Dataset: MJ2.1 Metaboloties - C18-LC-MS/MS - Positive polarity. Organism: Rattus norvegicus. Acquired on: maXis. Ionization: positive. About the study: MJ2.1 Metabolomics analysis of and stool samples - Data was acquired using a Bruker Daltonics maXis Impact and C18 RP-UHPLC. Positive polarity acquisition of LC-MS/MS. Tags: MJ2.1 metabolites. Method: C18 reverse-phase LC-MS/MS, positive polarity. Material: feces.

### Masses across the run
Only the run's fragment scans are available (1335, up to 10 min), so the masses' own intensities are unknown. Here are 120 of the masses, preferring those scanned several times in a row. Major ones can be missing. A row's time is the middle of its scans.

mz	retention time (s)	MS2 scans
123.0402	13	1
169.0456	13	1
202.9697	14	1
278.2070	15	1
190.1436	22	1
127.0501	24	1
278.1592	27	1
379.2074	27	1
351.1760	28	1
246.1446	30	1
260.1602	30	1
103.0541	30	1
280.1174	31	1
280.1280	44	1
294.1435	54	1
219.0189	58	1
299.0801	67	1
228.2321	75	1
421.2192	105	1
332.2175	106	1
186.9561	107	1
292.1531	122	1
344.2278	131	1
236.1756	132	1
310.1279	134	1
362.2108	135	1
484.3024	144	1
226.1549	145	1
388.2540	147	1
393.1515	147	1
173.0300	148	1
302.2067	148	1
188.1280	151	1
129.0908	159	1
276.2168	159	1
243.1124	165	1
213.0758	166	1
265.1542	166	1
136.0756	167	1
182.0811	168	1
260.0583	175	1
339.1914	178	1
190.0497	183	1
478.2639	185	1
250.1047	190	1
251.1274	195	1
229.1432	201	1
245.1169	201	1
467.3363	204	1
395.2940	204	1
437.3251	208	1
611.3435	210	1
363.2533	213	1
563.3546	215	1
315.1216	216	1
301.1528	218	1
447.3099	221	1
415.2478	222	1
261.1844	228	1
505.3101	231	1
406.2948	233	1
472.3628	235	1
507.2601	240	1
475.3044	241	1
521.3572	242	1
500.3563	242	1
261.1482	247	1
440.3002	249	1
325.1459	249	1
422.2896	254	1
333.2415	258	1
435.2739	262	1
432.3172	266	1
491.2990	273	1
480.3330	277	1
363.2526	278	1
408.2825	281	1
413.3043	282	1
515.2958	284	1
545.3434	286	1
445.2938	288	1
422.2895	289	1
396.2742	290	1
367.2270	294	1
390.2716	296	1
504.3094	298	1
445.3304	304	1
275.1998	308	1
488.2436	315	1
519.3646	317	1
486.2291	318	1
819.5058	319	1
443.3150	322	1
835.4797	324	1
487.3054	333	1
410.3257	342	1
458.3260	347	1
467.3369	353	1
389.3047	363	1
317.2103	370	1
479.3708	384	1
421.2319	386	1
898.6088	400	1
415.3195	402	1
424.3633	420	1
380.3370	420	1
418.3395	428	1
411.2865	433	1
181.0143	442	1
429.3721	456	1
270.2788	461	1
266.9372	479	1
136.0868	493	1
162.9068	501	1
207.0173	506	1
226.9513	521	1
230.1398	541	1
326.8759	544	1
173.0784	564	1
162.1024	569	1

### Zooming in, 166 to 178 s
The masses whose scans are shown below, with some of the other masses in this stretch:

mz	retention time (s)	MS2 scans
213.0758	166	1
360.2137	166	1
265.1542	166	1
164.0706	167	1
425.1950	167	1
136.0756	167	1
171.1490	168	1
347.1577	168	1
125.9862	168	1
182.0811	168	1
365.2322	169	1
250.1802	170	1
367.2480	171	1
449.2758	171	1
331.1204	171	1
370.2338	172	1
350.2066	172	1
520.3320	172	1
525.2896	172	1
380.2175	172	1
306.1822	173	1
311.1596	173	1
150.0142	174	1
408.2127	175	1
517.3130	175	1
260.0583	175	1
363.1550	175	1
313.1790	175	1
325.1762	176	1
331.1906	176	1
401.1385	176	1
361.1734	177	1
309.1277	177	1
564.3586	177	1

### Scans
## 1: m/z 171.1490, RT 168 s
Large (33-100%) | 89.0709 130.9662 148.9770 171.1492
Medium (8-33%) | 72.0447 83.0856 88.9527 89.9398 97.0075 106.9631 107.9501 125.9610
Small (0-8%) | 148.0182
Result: Tentative composition C9H19N2O+. Much of the strong signal is not assigned to this ion.

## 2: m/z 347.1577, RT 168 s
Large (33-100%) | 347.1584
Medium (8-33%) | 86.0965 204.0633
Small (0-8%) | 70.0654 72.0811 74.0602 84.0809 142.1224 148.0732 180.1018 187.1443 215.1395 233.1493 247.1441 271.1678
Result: Low-mass fragments fit 142.1224 C8H16NO+, 86.0965 C5H12N+, 84.0809 C5H10N+, 74.0602 C3H8NO+, 70.0654 C4H8N+. Tentative formulas, best first: C16H24N2NaO5+ 0.09. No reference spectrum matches.

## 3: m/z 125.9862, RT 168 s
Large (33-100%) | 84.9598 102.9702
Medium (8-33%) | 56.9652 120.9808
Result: Reads as calcium adduct ion (CaC3H4NO2+).

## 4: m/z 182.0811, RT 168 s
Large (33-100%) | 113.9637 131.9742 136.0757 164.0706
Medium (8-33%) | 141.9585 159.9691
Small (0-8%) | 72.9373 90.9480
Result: Tentative composition C9H12NO3+.
Structure candidates for C9H11NO3 [M+H]+, most likely first: 0.12 Tyrosine, NC(Cc1ccc(O)cc1)C(=O)O; 0.88 none of these
Peaks: m/z 136.0757 C8H10NO+; m/z 164.0706 C9H10NO2+

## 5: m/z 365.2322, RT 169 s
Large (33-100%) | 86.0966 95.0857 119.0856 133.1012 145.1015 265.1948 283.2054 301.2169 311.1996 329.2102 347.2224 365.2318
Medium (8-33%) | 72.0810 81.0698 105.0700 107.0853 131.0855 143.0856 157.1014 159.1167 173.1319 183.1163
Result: Precursor loses H2O to 347.2224, 2 H2O to 329.2102, CH2O2 + H2O to 301.2169. Low-mass fragments fit 173.1319 C13H17+, 159.1167 C12H15+, 157.1014 C12H13+, 145.1015 C11H13+, 143.0856 C11H11+, 133.1012 C10H13+, 131.0855 C10H11+, 119.0856 C9H11+, 107.0853 C8H11+, 105.0700 C8H9+, 95.0857 C7H11+, 86.0966 C5H12N+, 81.0698 C6H9+, 72.0810 C4H10N+. No confident formula. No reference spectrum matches.

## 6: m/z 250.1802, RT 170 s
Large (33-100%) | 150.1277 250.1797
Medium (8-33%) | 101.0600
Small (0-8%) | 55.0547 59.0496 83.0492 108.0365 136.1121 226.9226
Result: The ion is C15H24NO2+.
Peaks: m/z 55.0547 C4H7+; m/z 59.0496 C3H7O+; m/z 83.0492 C5H7O+; m/z 101.0600 C5H9O2+; m/z 136.1121 C9H14N+; m/z 150.1277 C10H16N+; m/z 250.1797 C15H24NO2+ (precursor)

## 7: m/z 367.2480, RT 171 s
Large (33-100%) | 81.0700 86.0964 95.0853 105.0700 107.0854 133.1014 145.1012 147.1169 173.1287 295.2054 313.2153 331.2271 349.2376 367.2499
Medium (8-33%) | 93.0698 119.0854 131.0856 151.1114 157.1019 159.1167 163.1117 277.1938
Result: Precursor loses H2O to 349.2376, 2 H2O to 331.2271. Low-mass fragments fit 173.1287 C8H17N2O2+, 163.1117 C11H15O+, 159.1167 C12H15+, 147.1169 C11H15+, 145.1012 C11H13+, 133.1014 C10H13+, 131.0856 C10H11+, 119.0854 C9H11+, 107.0854 C8H11+, 105.0700 C8H9+, 95.0853 C7H11+, 93.0698 C7H9+, 86.0964 C5H12N+, 81.0700 C6H9+. No confident formula. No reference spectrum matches.

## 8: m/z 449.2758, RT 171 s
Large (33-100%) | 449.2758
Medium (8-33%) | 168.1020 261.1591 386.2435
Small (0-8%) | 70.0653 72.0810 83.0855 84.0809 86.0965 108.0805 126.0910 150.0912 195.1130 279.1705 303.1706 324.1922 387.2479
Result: Tentative composition C23H37N4O5+. A better scan would help confirm this.
Peaks: m/z 70.0653 C4H8N+; m/z 72.0810 C4H10N+; m/z 83.0855 C6H11+; m/z 84.0809 C5H10N+; m/z 86.0965 C5H12N+; m/z 108.0805 C7H10N+; m/z 126.0910 C7H12NO+; m/z 150.0912 C9H12NO+; m/z 168.1020 C9H14NO2+; m/z 195.1130 C10H15N2O2+; m/z 261.1591 C15H21N2O2+; m/z 279.1705 C15H23N2O3+; m/z 303.1706 C17H23N2O3+; m/z 324.1922 C16H26N3O4+; m/z 386.2435 C22H32N3O3+; m/z 449.2758 C23H37N4O5+ (precursor)

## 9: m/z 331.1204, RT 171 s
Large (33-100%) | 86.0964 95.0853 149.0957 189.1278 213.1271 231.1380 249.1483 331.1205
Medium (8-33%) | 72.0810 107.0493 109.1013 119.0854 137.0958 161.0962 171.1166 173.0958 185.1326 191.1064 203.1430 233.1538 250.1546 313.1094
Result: Precursor loses H2O to 313.1094. Low-mass fragments fit 171.1166 C13H15+, 137.0958 C9H13O+, 119.0854 C9H11+, 109.1013 C8H13+, 107.0493 C7H7O+, 95.0853 C7H11+, 86.0964 C5H12N+, 72.0810 C4H10N+. No confident formula. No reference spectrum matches.

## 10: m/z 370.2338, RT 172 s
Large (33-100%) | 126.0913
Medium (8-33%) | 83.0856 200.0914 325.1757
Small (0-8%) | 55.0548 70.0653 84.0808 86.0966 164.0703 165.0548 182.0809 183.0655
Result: Tentative composition C18H32N3O5+. This ion alone may not settle the call.
Peaks: m/z 55.0548 C4H7+; m/z 70.0653 C4H8N+; m/z 83.0856 C6H11+; m/z 84.0808 C5H10N+; m/z 86.0966 C5H12N+; m/z 126.0913 C7H12NO+; m/z 164.0703 C9H10NO2+; m/z 165.0548 C9H9O3+; m/z 182.0809 C9H12NO3+; m/z 183.0655 C9H11O4+; m/z 200.0914 C9H14NO4+; m/z 325.1757 C16H25N2O5+

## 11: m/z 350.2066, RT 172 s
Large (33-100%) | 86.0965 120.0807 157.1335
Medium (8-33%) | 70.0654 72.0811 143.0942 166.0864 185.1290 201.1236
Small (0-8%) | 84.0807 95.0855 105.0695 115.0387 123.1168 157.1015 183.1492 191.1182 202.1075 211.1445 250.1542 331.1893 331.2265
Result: C18H28N3O4+; most likely C18H27N3O4 as [M+H]+. No structure assigned.
Structure candidates for C18H27N3O4 [M+H]+, most likely first: 0.08 Leu-Ala-Phe, CC(C)CC(N)C(=O)NC(C)C(=O)NC(Cc1ccccc1)C(=O)O; 0.04 Ala-Ile-Phe, CCC(C)C(NC(=O)C(C)N)C(=O)NC(Cc1ccccc1)C(=O)O; 0.88 none of these
Peaks: m/z 70.0654 C4H8N+; m/z 72.0811 C4H10N+; m/z 84.0807 C5H10N+; m/z 86.0965 C5H12N+; m/z 95.0855 C7H11+; m/z 105.0695 C8H9+; m/z 115.0387 C5H7O3+; m/z 120.0807 C8H10N+; m/z 123.1168 C9H15+; m/z 157.1015 C12H13+; m/z 157.1335 C8H17N2O+; m/z 166.0864 C9H12NO2+; m/z 183.1492 C10H19N2O+; m/z 185.1290 C9H17N2O2+; m/z 191.1182 C11H15N2O+; m/z 201.1236 C9H17N2O3+; m/z 202.1075 C9H16NO4+; m/z 211.1445 C11H19N2O2+; m/z 250.1542 C13H20N3O2+

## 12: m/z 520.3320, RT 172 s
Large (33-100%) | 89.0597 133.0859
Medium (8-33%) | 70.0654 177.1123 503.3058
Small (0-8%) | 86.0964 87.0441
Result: The ion is C22H50NO12+.
Peaks: m/z 87.0441 C4H7O2+; m/z 89.0597 C4H9O2+; m/z 133.0859 C6H13O3+; m/z 177.1123 C8H17O4+; m/z 503.3058 C22H47O12+

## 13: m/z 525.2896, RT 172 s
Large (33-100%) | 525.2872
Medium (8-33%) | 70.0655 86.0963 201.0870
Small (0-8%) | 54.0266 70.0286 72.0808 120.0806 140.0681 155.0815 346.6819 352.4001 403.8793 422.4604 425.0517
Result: Low-mass fragments fit 155.0815 C7H11N2O2+, 120.0806 C8H10N+, 86.0963 C5H12N+, 72.0808 C4H10N+, 70.0655 C4H8N+, 70.0286 C3H4NO+. No confident formula. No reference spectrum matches.

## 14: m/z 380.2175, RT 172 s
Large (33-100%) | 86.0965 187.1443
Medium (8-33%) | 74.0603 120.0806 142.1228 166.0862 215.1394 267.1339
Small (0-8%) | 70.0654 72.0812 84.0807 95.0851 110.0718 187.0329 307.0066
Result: Tentatively Ile-Thr-Phe, CCC(C)C(N)C(=O)NC(C(=O)NC(Cc1ccccc1)C(=O)O)C(C)O or a related isomer (C19H29N3O5, [M+H]+).
Peaks: m/z 70.0654 C4H8N+; m/z 72.0812 C4H10N+; m/z 74.0603 C3H8NO+; m/z 84.0807 C5H10N+; m/z 86.0965 C5H12N+; m/z 95.0851 C7H11+; m/z 110.0718 C5H8N3+; m/z 120.0806 C8H10N+; m/z 142.1228 C8H16NO+; m/z 166.0862 C9H12NO2+; m/z 187.1443 C9H19N2O2+; m/z 215.1394 C10H19N2O3+; m/z 267.1339 C13H19N2O4+

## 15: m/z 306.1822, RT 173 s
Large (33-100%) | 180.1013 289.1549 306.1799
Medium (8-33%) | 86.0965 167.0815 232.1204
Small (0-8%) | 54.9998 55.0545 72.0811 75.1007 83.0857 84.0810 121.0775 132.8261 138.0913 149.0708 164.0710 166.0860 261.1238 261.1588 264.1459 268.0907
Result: The ion is C16H24N3O3+.
Peaks: m/z 55.0545 C4H7+; m/z 72.0811 C4H10N+; m/z 83.0857 C6H11+; m/z 84.0810 C5H10N+; m/z 86.0965 C5H12N+; m/z 138.0913 C8H12NO+; m/z 149.0708 C8H9N2O+; m/z 164.0710 C9H10NO2+; m/z 166.0860 C9H12NO2+; m/z 167.0815 C8H11N2O2+; m/z 180.1013 C10H14NO2+; m/z 232.1204 C13H16N2O2+•; m/z 261.1238 C14H17N2O3+; m/z 261.1588 C15H21N2O2+; m/z 264.1459 C14H20N2O3+•; m/z 289.1549 C16H21N2O3+; m/z 306.1799 C16H24N3O3+ (precursor)

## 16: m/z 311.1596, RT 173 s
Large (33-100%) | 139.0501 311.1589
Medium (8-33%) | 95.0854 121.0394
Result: Tentative composition C15H23N2O5+. Possibly formed in the source.
Peaks: m/z 95.0854 C7H11+; m/z 121.0394 C6H5N2O+; m/z 139.0501 C6H7N2O2+; m/z 311.1589 C15H23N2O5+ (precursor)

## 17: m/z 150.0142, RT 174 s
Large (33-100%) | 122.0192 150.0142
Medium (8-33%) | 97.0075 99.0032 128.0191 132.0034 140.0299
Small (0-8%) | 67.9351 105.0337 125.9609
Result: Precursor loses H2O to 132.0034, CO to 122.0192. No confident formula. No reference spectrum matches.

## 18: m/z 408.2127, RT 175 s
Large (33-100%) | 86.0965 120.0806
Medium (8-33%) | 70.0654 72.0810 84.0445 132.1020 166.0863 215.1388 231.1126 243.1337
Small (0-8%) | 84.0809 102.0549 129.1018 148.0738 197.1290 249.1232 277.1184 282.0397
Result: C20H30N3O6+; most likely C20H29N3O6 as [M+H]+. No structure assigned.
Structure candidates for C20H29N3O6 [M+H]+, most likely first: 0.10 Glu-Phe-Ile, CCC(C)C(NC(=O)C(Cc1ccccc1)NC(=O)C(N)CCC(=O)O)C(=O)O; 0.07 Glu-Ile-Phe, CCC(C)C(NC(=O)C(N)CCC(=O)O)C(=O)NC(Cc1ccccc1)C(=O)O; 0.83 none of these
Peaks: m/z 70.0654 C4H8N+; m/z 72.0810 C4H10N+; m/z 84.0445 C4H6NO+; m/z 84.0809 C5H10N+; m/z 86.0965 C5H12N+; m/z 102.0549 C4H8NO2+; m/z 120.0806 C8H10N+; m/z 129.1018 C6H13N2O+; m/z 132.1020 C6H14NO2+; m/z 166.0863 C9H12NO2+; m/z 197.1290 C10H17N2O2+; m/z 215.1388 C10H19N2O3+; m/z 231.1126 C13H15N2O2+; m/z 243.1337 C11H19N2O4+; m/z 249.1232 C13H17N2O3+; m/z 277.1184 C14H17N2O4+

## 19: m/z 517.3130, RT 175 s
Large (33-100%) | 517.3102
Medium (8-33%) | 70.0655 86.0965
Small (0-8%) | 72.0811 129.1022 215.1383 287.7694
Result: Tentative composition C24H42N6NaO5+. This ion alone may not settle the call.
Peaks: m/z 70.0655 C4H8N+; m/z 72.0811 C4H10N+; m/z 86.0965 C5H12N+; m/z 129.1022 C6H13N2O+; m/z 215.1383 C10H19N2O3+; m/z 517.3102 C24H42N6NaO5+ (precursor)

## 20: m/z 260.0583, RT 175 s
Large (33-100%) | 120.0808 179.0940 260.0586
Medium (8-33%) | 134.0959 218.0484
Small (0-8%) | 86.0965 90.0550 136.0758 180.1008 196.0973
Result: Precursor loses C2H2O to 218.0484. Tentative formulas, best first: C10H14NO5S+ 0.89. If right, neutral C10H13NO5S, [M+H]+. Under C10H14NO5S+: fragments: 218.0484 C8H12NO4S+, 196.0973 C10H14NO3+, 136.0758 C8H10NO+, 134.0959 C9H12N+, 120.0808 C8H10N+, 90.0550 C3H8NO2+. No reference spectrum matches.

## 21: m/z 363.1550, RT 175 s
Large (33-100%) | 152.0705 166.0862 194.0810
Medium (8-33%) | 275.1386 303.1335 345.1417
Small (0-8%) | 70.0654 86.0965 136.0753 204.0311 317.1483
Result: Tentative composition C18H23N2O6+.
Peaks: m/z 70.0654 C4H8N+; m/z 86.0965 C5H12N+; m/z 136.0753 C8H10NO+; m/z 152.0705 C8H10NO2+; m/z 166.0862 C9H12NO2+; m/z 194.0810 C10H12NO3+; m/z 275.1386 C15H19N2O3+; m/z 303.1335 C16H19N2O4+; m/z 317.1483 C17H21N2O4+

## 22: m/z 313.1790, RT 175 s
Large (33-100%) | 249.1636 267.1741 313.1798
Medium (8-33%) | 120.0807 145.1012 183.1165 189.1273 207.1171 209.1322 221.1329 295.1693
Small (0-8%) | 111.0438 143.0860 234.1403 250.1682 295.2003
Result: Level 4: C20H25O3+.
Peaks: m/z 111.0438 C6H7O2+; m/z 143.0860 C11H11+; m/z 145.1012 C11H13+; m/z 183.1165 C14H15+; m/z 189.1273 C13H17O+; m/z 207.1171 C16H15+; m/z 209.1322 C16H17+; m/z 221.1329 C17H17+; m/z 249.1636 C19H21+; m/z 267.1741 C19H23O+; m/z 295.1693 C20H23O2+; m/z 313.1798 C20H25O3+ (precursor)

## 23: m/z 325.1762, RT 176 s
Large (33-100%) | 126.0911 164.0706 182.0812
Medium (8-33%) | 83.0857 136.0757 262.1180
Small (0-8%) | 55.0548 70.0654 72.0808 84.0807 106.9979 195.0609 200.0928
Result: Tentative composition C16H25N2O5+. The call may need more than this one scan.
Peaks: m/z 55.0548 C4H7+; m/z 70.0654 C4H8N+; m/z 72.0808 C4H10N+; m/z 83.0857 C6H11+; m/z 84.0807 C5H10N+; m/z 106.9979 C2H3O5+; m/z 126.0911 C7H12NO+; m/z 136.0757 C8H10NO+; m/z 164.0706 C9H10NO2+; m/z 182.0812 C9H12NO3+

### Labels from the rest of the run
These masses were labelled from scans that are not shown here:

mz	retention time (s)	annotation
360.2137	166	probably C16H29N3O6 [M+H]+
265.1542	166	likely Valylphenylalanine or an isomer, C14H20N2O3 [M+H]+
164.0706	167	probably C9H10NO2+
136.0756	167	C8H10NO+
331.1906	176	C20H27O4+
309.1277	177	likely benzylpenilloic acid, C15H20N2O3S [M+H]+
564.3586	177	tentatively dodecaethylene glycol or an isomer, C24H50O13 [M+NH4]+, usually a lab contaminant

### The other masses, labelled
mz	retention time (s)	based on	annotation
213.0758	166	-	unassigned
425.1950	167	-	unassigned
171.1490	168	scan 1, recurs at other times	tentatively C9H19N2O+ (the spectrum may be mixed) (perhaps background, or a peak's tail)
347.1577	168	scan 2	unassigned
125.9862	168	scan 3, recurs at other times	probably a calcium adduct ion (perhaps background, or a peak's tail)
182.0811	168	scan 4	tentatively C9H12NO3+
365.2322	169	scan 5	unassigned
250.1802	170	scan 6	C15H24NO2+
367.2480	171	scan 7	unassigned
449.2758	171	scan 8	tentatively C23H37N4O5+
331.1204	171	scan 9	unassigned
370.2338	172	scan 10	tentatively C18H32N3O5+
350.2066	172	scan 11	probably C18H27N3O4 [M+H]+
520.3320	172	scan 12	C22H50NO12+
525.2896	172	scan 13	unassigned
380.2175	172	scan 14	tentatively Ile-Thr-Phe or an isomer, C19H29N3O5 [M+H]+
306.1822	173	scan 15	C16H24N3O3+
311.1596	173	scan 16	tentatively C15H23N2O5+
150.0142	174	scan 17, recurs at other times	unassigned (perhaps background, or a peak's tail)
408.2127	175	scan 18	probably C20H29N3O6 [M+H]+
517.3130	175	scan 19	tentatively C24H42N6NaO5+
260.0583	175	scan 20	unassigned
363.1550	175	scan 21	tentatively C18H23N2O6+
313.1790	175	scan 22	C20H25O3+
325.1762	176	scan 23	tentatively C16H25N2O5+
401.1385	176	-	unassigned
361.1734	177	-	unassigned